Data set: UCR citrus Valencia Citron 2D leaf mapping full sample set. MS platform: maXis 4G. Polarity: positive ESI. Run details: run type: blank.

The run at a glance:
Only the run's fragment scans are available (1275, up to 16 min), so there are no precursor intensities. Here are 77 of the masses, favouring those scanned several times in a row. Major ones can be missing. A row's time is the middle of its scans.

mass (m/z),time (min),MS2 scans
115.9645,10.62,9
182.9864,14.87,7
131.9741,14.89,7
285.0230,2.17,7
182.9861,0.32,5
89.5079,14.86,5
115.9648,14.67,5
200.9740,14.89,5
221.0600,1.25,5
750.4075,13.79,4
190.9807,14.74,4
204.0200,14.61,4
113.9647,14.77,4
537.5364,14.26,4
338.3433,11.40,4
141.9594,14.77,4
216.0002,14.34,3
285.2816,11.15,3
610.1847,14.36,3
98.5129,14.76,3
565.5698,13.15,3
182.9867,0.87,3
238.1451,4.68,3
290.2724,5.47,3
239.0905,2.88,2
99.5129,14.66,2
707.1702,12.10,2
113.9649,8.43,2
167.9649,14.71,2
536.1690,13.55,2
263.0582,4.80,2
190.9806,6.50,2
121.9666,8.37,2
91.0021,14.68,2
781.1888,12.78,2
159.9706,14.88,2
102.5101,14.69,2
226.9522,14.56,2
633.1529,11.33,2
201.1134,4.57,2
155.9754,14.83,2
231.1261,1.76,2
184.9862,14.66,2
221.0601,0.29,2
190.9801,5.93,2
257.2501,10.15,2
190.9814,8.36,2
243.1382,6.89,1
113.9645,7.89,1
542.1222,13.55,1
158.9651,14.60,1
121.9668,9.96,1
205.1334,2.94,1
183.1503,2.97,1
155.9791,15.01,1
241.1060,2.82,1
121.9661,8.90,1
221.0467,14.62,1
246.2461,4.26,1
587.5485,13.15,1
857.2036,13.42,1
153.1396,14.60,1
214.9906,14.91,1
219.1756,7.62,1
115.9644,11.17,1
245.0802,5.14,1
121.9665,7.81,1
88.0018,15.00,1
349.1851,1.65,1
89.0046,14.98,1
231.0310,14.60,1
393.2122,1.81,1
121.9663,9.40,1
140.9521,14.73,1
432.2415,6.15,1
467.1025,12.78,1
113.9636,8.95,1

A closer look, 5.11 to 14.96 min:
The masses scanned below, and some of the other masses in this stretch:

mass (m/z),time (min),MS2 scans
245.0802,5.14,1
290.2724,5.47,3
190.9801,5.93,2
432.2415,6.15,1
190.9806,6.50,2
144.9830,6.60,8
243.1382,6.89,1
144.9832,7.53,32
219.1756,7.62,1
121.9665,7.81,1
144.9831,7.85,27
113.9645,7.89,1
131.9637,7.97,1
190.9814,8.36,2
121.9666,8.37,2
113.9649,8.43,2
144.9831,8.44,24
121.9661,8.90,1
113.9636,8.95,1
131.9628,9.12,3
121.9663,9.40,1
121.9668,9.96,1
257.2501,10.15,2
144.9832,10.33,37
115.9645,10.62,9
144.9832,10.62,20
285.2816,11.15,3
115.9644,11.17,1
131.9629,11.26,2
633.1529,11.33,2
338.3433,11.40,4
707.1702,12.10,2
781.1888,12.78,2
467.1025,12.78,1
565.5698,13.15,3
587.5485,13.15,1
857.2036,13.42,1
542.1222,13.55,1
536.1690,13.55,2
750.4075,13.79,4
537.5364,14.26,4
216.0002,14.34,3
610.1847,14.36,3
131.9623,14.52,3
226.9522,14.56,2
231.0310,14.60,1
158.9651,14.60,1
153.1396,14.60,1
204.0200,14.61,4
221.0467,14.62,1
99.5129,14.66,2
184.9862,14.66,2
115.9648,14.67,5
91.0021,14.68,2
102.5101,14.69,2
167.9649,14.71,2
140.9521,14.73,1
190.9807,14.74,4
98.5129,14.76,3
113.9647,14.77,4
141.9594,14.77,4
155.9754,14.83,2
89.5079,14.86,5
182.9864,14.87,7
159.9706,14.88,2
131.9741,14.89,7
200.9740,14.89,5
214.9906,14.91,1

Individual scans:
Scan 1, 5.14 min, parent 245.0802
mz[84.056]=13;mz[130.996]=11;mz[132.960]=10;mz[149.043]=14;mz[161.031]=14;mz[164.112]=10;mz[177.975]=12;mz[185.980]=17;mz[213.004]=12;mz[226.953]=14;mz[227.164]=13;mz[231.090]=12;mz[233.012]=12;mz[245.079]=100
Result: Ion formula probably C12H14NaO4+. A better scan would help confirm this. Much of the strong signal is not assigned to this ion.

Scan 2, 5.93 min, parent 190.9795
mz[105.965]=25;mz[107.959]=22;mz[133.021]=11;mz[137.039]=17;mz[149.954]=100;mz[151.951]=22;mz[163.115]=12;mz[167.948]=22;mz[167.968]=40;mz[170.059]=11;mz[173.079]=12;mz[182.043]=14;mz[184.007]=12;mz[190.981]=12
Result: Likely inorganic or metal-containing ion. A better scan would help confirm this.

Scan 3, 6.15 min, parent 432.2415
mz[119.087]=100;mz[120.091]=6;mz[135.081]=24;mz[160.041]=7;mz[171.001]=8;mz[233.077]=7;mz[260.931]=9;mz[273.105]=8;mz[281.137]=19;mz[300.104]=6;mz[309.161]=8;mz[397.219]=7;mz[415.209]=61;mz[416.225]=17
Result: Ion formula C24H34NO6+; adduct and structure open. A better scan would help confirm this.

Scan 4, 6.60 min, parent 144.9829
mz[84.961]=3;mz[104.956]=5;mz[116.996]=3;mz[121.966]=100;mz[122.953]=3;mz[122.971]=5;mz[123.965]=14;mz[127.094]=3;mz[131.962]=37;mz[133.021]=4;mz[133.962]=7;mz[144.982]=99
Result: Likely inorganic or metal-containing ion.

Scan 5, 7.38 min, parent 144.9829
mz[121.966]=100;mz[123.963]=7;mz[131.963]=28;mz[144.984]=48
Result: Likely inorganic or metal-containing ion.

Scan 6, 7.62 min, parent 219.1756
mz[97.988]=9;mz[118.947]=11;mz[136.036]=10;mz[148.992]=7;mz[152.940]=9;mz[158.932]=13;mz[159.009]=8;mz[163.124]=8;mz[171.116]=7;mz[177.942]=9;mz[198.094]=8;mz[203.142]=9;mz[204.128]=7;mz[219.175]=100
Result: Ion formula probably C15H23O+. A better scan would help confirm this.

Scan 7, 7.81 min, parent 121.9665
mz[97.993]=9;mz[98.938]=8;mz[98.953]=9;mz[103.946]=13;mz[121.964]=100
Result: Likely inorganic or metal-containing ion. A better scan would help confirm this.

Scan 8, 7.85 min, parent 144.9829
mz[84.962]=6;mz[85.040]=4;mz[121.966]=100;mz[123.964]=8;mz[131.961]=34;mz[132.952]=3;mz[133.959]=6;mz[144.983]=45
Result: Likely inorganic or metal-containing ion.

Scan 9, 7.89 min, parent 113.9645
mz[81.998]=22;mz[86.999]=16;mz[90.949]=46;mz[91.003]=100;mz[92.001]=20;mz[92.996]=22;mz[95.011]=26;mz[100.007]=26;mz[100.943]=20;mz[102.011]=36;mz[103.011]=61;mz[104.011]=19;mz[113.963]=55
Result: Likely inorganic or metal-containing ion. A better scan would help confirm this.

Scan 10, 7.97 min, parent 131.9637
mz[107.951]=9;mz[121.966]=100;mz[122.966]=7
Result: Likely inorganic or metal-containing ion. A better scan would help confirm this.

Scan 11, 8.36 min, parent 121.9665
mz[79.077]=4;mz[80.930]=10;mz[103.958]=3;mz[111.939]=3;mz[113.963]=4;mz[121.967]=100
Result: Likely inorganic or metal-containing ion. A better scan would help confirm this.

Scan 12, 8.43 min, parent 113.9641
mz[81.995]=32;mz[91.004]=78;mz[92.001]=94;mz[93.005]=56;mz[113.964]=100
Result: Likely inorganic or metal-containing ion. A better scan would help confirm this.

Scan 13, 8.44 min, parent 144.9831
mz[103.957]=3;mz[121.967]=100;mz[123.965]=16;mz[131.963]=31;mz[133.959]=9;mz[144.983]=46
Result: Likely inorganic or metal-containing ion.

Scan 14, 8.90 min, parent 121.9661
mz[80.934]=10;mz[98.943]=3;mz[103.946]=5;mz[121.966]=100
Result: Likely inorganic or metal-containing ion.

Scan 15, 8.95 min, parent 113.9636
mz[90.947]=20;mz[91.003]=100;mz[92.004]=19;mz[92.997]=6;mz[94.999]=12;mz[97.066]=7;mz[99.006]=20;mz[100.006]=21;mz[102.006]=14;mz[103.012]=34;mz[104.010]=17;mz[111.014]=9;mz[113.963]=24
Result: Likely inorganic or metal-containing ion. A better scan would help confirm this.

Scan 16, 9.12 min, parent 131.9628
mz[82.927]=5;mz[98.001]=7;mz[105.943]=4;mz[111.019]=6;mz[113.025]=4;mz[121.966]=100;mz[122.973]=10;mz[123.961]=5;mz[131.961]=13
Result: Likely inorganic or metal-containing ion.

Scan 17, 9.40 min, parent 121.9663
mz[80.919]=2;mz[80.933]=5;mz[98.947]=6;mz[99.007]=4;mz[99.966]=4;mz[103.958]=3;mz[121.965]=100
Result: Likely inorganic or metal-containing ion. A better scan would help confirm this.

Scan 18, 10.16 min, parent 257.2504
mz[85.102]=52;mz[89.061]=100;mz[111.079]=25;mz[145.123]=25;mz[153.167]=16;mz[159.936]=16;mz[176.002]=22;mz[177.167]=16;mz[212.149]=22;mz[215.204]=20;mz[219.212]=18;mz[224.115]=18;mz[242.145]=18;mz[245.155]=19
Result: Neutral losses: C3H6 to 215.204. No confident formula. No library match.

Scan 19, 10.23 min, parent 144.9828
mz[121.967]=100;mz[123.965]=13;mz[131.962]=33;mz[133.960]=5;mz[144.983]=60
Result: Ion formula probably C5H2N2NaS+. A better scan would help confirm this. Much of the strong signal is not assigned to this ion.

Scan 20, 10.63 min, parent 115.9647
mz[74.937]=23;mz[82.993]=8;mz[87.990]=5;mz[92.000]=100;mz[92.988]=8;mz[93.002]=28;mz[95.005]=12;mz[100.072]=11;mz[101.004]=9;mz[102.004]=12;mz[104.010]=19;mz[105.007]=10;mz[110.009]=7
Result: Likely inorganic or metal-containing ion. A better scan would help confirm this.

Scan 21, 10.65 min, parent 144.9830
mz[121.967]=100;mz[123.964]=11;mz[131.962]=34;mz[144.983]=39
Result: Ion formula probably C5H2N2NaS+. A better scan would help confirm this. Much of the strong signal is not assigned to this ion.

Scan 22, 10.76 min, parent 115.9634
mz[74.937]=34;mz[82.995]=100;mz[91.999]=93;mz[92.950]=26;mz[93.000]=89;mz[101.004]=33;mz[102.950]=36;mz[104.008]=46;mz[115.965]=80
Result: Likely inorganic or metal-containing ion. A better scan would help confirm this.

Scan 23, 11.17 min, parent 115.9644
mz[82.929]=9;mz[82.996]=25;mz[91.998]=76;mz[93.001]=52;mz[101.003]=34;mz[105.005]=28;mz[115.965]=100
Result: Likely inorganic or metal-containing ion. A better scan would help confirm this.

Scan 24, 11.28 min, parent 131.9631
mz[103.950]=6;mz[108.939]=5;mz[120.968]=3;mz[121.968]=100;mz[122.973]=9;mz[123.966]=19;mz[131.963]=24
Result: Likely inorganic or metal-containing ion. A better scan would help confirm this.

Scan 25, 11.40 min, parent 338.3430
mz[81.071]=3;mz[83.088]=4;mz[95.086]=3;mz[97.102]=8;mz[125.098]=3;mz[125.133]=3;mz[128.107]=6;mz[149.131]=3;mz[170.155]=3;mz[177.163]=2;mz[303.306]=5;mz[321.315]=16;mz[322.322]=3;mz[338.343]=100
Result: Tentatively the lipid FA 22:1 amide (C22H43NO, [M+H]+).
Peak formulas, by exact mass:
- 338.343 C22H44NO+ precursor
- 321.315 C22H41O+ (NH3 lost)
- 303.306 C22H39+ (H2O + NH3 lost)
- 177.163 C13H21+
- 170.155 C10H20NO+
- 149.131 C11H17+
- 128.107 C7H14NO+
- 125.133 C9H17+
- 97.102 C7H13+
- 95.086 C7H11+
- 81.071 C6H9+

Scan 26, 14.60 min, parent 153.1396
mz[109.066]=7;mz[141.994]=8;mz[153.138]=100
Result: Ion formula probably C9H17N2+. A better scan would help confirm this.

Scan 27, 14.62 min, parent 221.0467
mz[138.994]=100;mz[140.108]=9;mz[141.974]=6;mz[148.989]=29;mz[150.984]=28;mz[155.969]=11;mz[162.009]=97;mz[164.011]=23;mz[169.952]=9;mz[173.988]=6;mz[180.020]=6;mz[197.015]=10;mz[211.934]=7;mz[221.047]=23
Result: Formula candidates: C11H10ClN2O+ 0.45. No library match.

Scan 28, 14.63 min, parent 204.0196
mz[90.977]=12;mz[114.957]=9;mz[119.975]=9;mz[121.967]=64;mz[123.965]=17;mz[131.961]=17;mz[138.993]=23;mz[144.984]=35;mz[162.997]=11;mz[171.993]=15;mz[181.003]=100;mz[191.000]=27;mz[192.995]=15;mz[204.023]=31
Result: Likely iron adduct ion: FeC5H12N2O3+. A better scan would help confirm this.

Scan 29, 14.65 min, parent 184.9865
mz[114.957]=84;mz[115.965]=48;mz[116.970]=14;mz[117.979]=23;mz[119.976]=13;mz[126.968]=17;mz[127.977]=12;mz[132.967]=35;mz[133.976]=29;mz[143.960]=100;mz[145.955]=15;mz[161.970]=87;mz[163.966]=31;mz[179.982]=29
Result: Likely inorganic or metal-containing ion.

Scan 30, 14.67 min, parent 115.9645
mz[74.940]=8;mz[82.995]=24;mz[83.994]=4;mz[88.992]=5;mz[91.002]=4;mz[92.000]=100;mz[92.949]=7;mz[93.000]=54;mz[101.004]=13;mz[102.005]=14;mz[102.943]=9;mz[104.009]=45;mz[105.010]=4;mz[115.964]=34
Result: Likely inorganic or metal-containing ion. A better scan would help confirm this.

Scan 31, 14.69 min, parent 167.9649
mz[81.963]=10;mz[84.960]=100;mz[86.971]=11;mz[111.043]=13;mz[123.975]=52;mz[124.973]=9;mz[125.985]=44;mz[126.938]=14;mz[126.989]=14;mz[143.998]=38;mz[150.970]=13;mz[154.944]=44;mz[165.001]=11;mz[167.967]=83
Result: Likely inorganic or metal-containing ion. A better scan would help confirm this.

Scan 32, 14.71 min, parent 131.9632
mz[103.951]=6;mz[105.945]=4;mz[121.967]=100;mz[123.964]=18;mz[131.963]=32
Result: Likely inorganic or metal-containing ion. A better scan would help confirm this.

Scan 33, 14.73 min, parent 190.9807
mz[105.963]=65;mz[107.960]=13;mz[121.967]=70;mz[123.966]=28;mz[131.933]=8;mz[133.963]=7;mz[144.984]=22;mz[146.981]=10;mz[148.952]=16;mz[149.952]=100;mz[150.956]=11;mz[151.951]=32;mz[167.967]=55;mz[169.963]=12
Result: Likely inorganic or metal-containing ion.

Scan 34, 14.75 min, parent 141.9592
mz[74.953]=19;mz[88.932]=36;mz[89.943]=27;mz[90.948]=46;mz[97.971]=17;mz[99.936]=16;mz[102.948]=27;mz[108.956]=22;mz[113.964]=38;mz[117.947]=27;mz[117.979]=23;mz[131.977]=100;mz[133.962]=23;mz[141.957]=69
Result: Likely inorganic or metal-containing ion. A better scan would help confirm this.

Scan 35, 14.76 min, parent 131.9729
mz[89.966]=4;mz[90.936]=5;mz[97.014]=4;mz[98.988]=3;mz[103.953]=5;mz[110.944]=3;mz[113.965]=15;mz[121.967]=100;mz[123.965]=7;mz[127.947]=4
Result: Likely inorganic or metal-containing ion.

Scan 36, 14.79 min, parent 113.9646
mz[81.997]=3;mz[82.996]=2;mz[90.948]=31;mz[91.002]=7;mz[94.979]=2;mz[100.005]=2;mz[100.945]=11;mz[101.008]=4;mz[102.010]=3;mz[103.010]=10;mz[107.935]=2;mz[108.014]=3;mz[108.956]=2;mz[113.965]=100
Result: Likely iron adduct ion: FeC2H4NO+. A better scan would help confirm this.

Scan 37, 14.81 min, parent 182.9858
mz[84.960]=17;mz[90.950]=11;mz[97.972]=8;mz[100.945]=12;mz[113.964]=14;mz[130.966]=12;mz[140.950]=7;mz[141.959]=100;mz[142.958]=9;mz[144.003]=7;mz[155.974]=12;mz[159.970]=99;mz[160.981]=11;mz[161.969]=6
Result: Likely inorganic or metal-containing ion.

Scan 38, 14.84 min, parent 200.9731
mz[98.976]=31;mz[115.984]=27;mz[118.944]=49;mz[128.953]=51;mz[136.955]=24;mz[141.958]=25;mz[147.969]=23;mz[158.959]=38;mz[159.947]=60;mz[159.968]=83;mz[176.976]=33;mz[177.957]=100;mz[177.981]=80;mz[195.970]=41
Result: Likely inorganic or metal-containing ion.

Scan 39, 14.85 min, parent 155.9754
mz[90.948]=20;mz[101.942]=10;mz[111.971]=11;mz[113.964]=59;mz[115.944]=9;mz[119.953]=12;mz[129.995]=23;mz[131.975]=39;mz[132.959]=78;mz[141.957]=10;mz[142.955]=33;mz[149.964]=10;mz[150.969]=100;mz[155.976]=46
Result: Likely inorganic or metal-containing ion.

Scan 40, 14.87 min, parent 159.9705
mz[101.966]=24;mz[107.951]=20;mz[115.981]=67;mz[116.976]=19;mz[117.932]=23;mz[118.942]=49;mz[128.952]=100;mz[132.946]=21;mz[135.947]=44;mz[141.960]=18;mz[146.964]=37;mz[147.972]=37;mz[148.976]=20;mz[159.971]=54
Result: Likely inorganic or metal-containing ion. A better scan would help confirm this.

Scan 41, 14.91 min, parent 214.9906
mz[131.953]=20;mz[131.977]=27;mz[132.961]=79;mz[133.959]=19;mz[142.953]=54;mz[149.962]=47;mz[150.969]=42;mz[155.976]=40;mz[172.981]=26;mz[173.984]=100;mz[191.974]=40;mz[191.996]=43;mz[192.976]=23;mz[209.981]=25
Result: Likely inorganic or metal-containing ion. A better scan would help confirm this.

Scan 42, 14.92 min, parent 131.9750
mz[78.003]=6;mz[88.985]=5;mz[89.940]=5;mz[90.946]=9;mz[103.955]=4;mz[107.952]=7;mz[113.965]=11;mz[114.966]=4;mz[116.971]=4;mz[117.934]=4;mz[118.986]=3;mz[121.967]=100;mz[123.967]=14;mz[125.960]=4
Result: Likely iron adduct ion: FeC2H6NO2+.

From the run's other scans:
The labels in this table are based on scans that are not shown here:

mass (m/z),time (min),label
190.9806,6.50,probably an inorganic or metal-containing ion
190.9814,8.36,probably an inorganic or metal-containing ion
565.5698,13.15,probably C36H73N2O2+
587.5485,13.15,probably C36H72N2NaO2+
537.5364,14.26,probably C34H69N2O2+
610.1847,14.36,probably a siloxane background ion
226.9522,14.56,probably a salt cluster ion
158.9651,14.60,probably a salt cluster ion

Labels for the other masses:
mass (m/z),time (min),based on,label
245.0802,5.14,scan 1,tentatively C12H14NaO4+ (the spectrum may be mixed)
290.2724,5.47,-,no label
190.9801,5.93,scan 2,probably an inorganic or metal-containing ion
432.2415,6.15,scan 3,probably C24H34NO6+
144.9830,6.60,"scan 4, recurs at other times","probably an inorganic or metal-containing ion (perhaps background, or a peak's tail)"
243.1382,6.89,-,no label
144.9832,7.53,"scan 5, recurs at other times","probably an inorganic or metal-containing ion (perhaps background, or a peak's tail)"
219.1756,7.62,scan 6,tentatively C15H23O+
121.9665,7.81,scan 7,probably an inorganic or metal-containing ion
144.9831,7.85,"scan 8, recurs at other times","probably an inorganic or metal-containing ion (perhaps background, or a peak's tail)"
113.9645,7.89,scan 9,probably an inorganic or metal-containing ion
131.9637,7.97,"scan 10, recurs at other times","probably an inorganic or metal-containing ion (perhaps background, or a peak's tail)"
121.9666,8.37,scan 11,probably an inorganic or metal-containing ion
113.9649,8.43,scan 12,probably an inorganic or metal-containing ion
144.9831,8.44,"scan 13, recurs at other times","probably an inorganic or metal-containing ion (perhaps background, or a peak's tail)"
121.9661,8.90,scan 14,probably an inorganic or metal-containing ion
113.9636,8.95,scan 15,probably an inorganic or metal-containing ion
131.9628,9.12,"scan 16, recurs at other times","probably an inorganic or metal-containing ion (perhaps background, or a peak's tail)"
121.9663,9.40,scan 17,probably an inorganic or metal-containing ion
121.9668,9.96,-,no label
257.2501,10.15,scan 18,no label
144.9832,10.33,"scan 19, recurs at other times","tentatively C5H2N2NaS+ (the spectrum may be mixed) (perhaps background, or a peak's tail)"
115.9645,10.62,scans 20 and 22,probably an inorganic or metal-containing ion
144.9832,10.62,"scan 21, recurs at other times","tentatively C5H2N2NaS+ (the spectrum may be mixed) (perhaps background, or a peak's tail)"
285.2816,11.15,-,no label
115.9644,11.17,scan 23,probably an inorganic or metal-containing ion
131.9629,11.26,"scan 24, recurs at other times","probably an inorganic or metal-containing ion (perhaps background, or a peak's tail)"
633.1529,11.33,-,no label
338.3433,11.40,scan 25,"tentatively FA 22:1 amide, C22H43NO [M+H]+, usually a lab contaminant"
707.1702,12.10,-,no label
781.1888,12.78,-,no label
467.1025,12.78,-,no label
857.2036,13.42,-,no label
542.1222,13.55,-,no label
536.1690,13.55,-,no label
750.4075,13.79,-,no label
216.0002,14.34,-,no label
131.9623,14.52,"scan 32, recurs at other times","probably an inorganic or metal-containing ion (perhaps background, or a peak's tail)"
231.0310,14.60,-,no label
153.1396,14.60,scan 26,tentatively C9H17N2+
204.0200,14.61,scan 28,probably an iron adduct ion
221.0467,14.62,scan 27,no label
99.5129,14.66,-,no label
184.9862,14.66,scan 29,probably an inorganic or metal-containing ion
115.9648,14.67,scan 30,probably an inorganic or metal-containing ion
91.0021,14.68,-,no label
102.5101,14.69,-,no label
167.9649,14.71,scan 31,probably an inorganic or metal-containing ion
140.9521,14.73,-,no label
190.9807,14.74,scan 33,probably an inorganic or metal-containing ion
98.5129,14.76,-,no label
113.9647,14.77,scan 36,probably an iron adduct ion
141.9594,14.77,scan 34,probably an inorganic or metal-containing ion
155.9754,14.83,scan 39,probably an inorganic or metal-containing ion
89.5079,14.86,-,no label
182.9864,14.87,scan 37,probably an inorganic or metal-containing ion
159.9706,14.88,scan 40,probably an inorganic or metal-containing ion
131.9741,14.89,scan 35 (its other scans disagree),probably an inorganic or metal-containing ion
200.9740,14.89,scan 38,probably an inorganic or metal-containing ion
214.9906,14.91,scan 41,probably an inorganic or metal-containing ion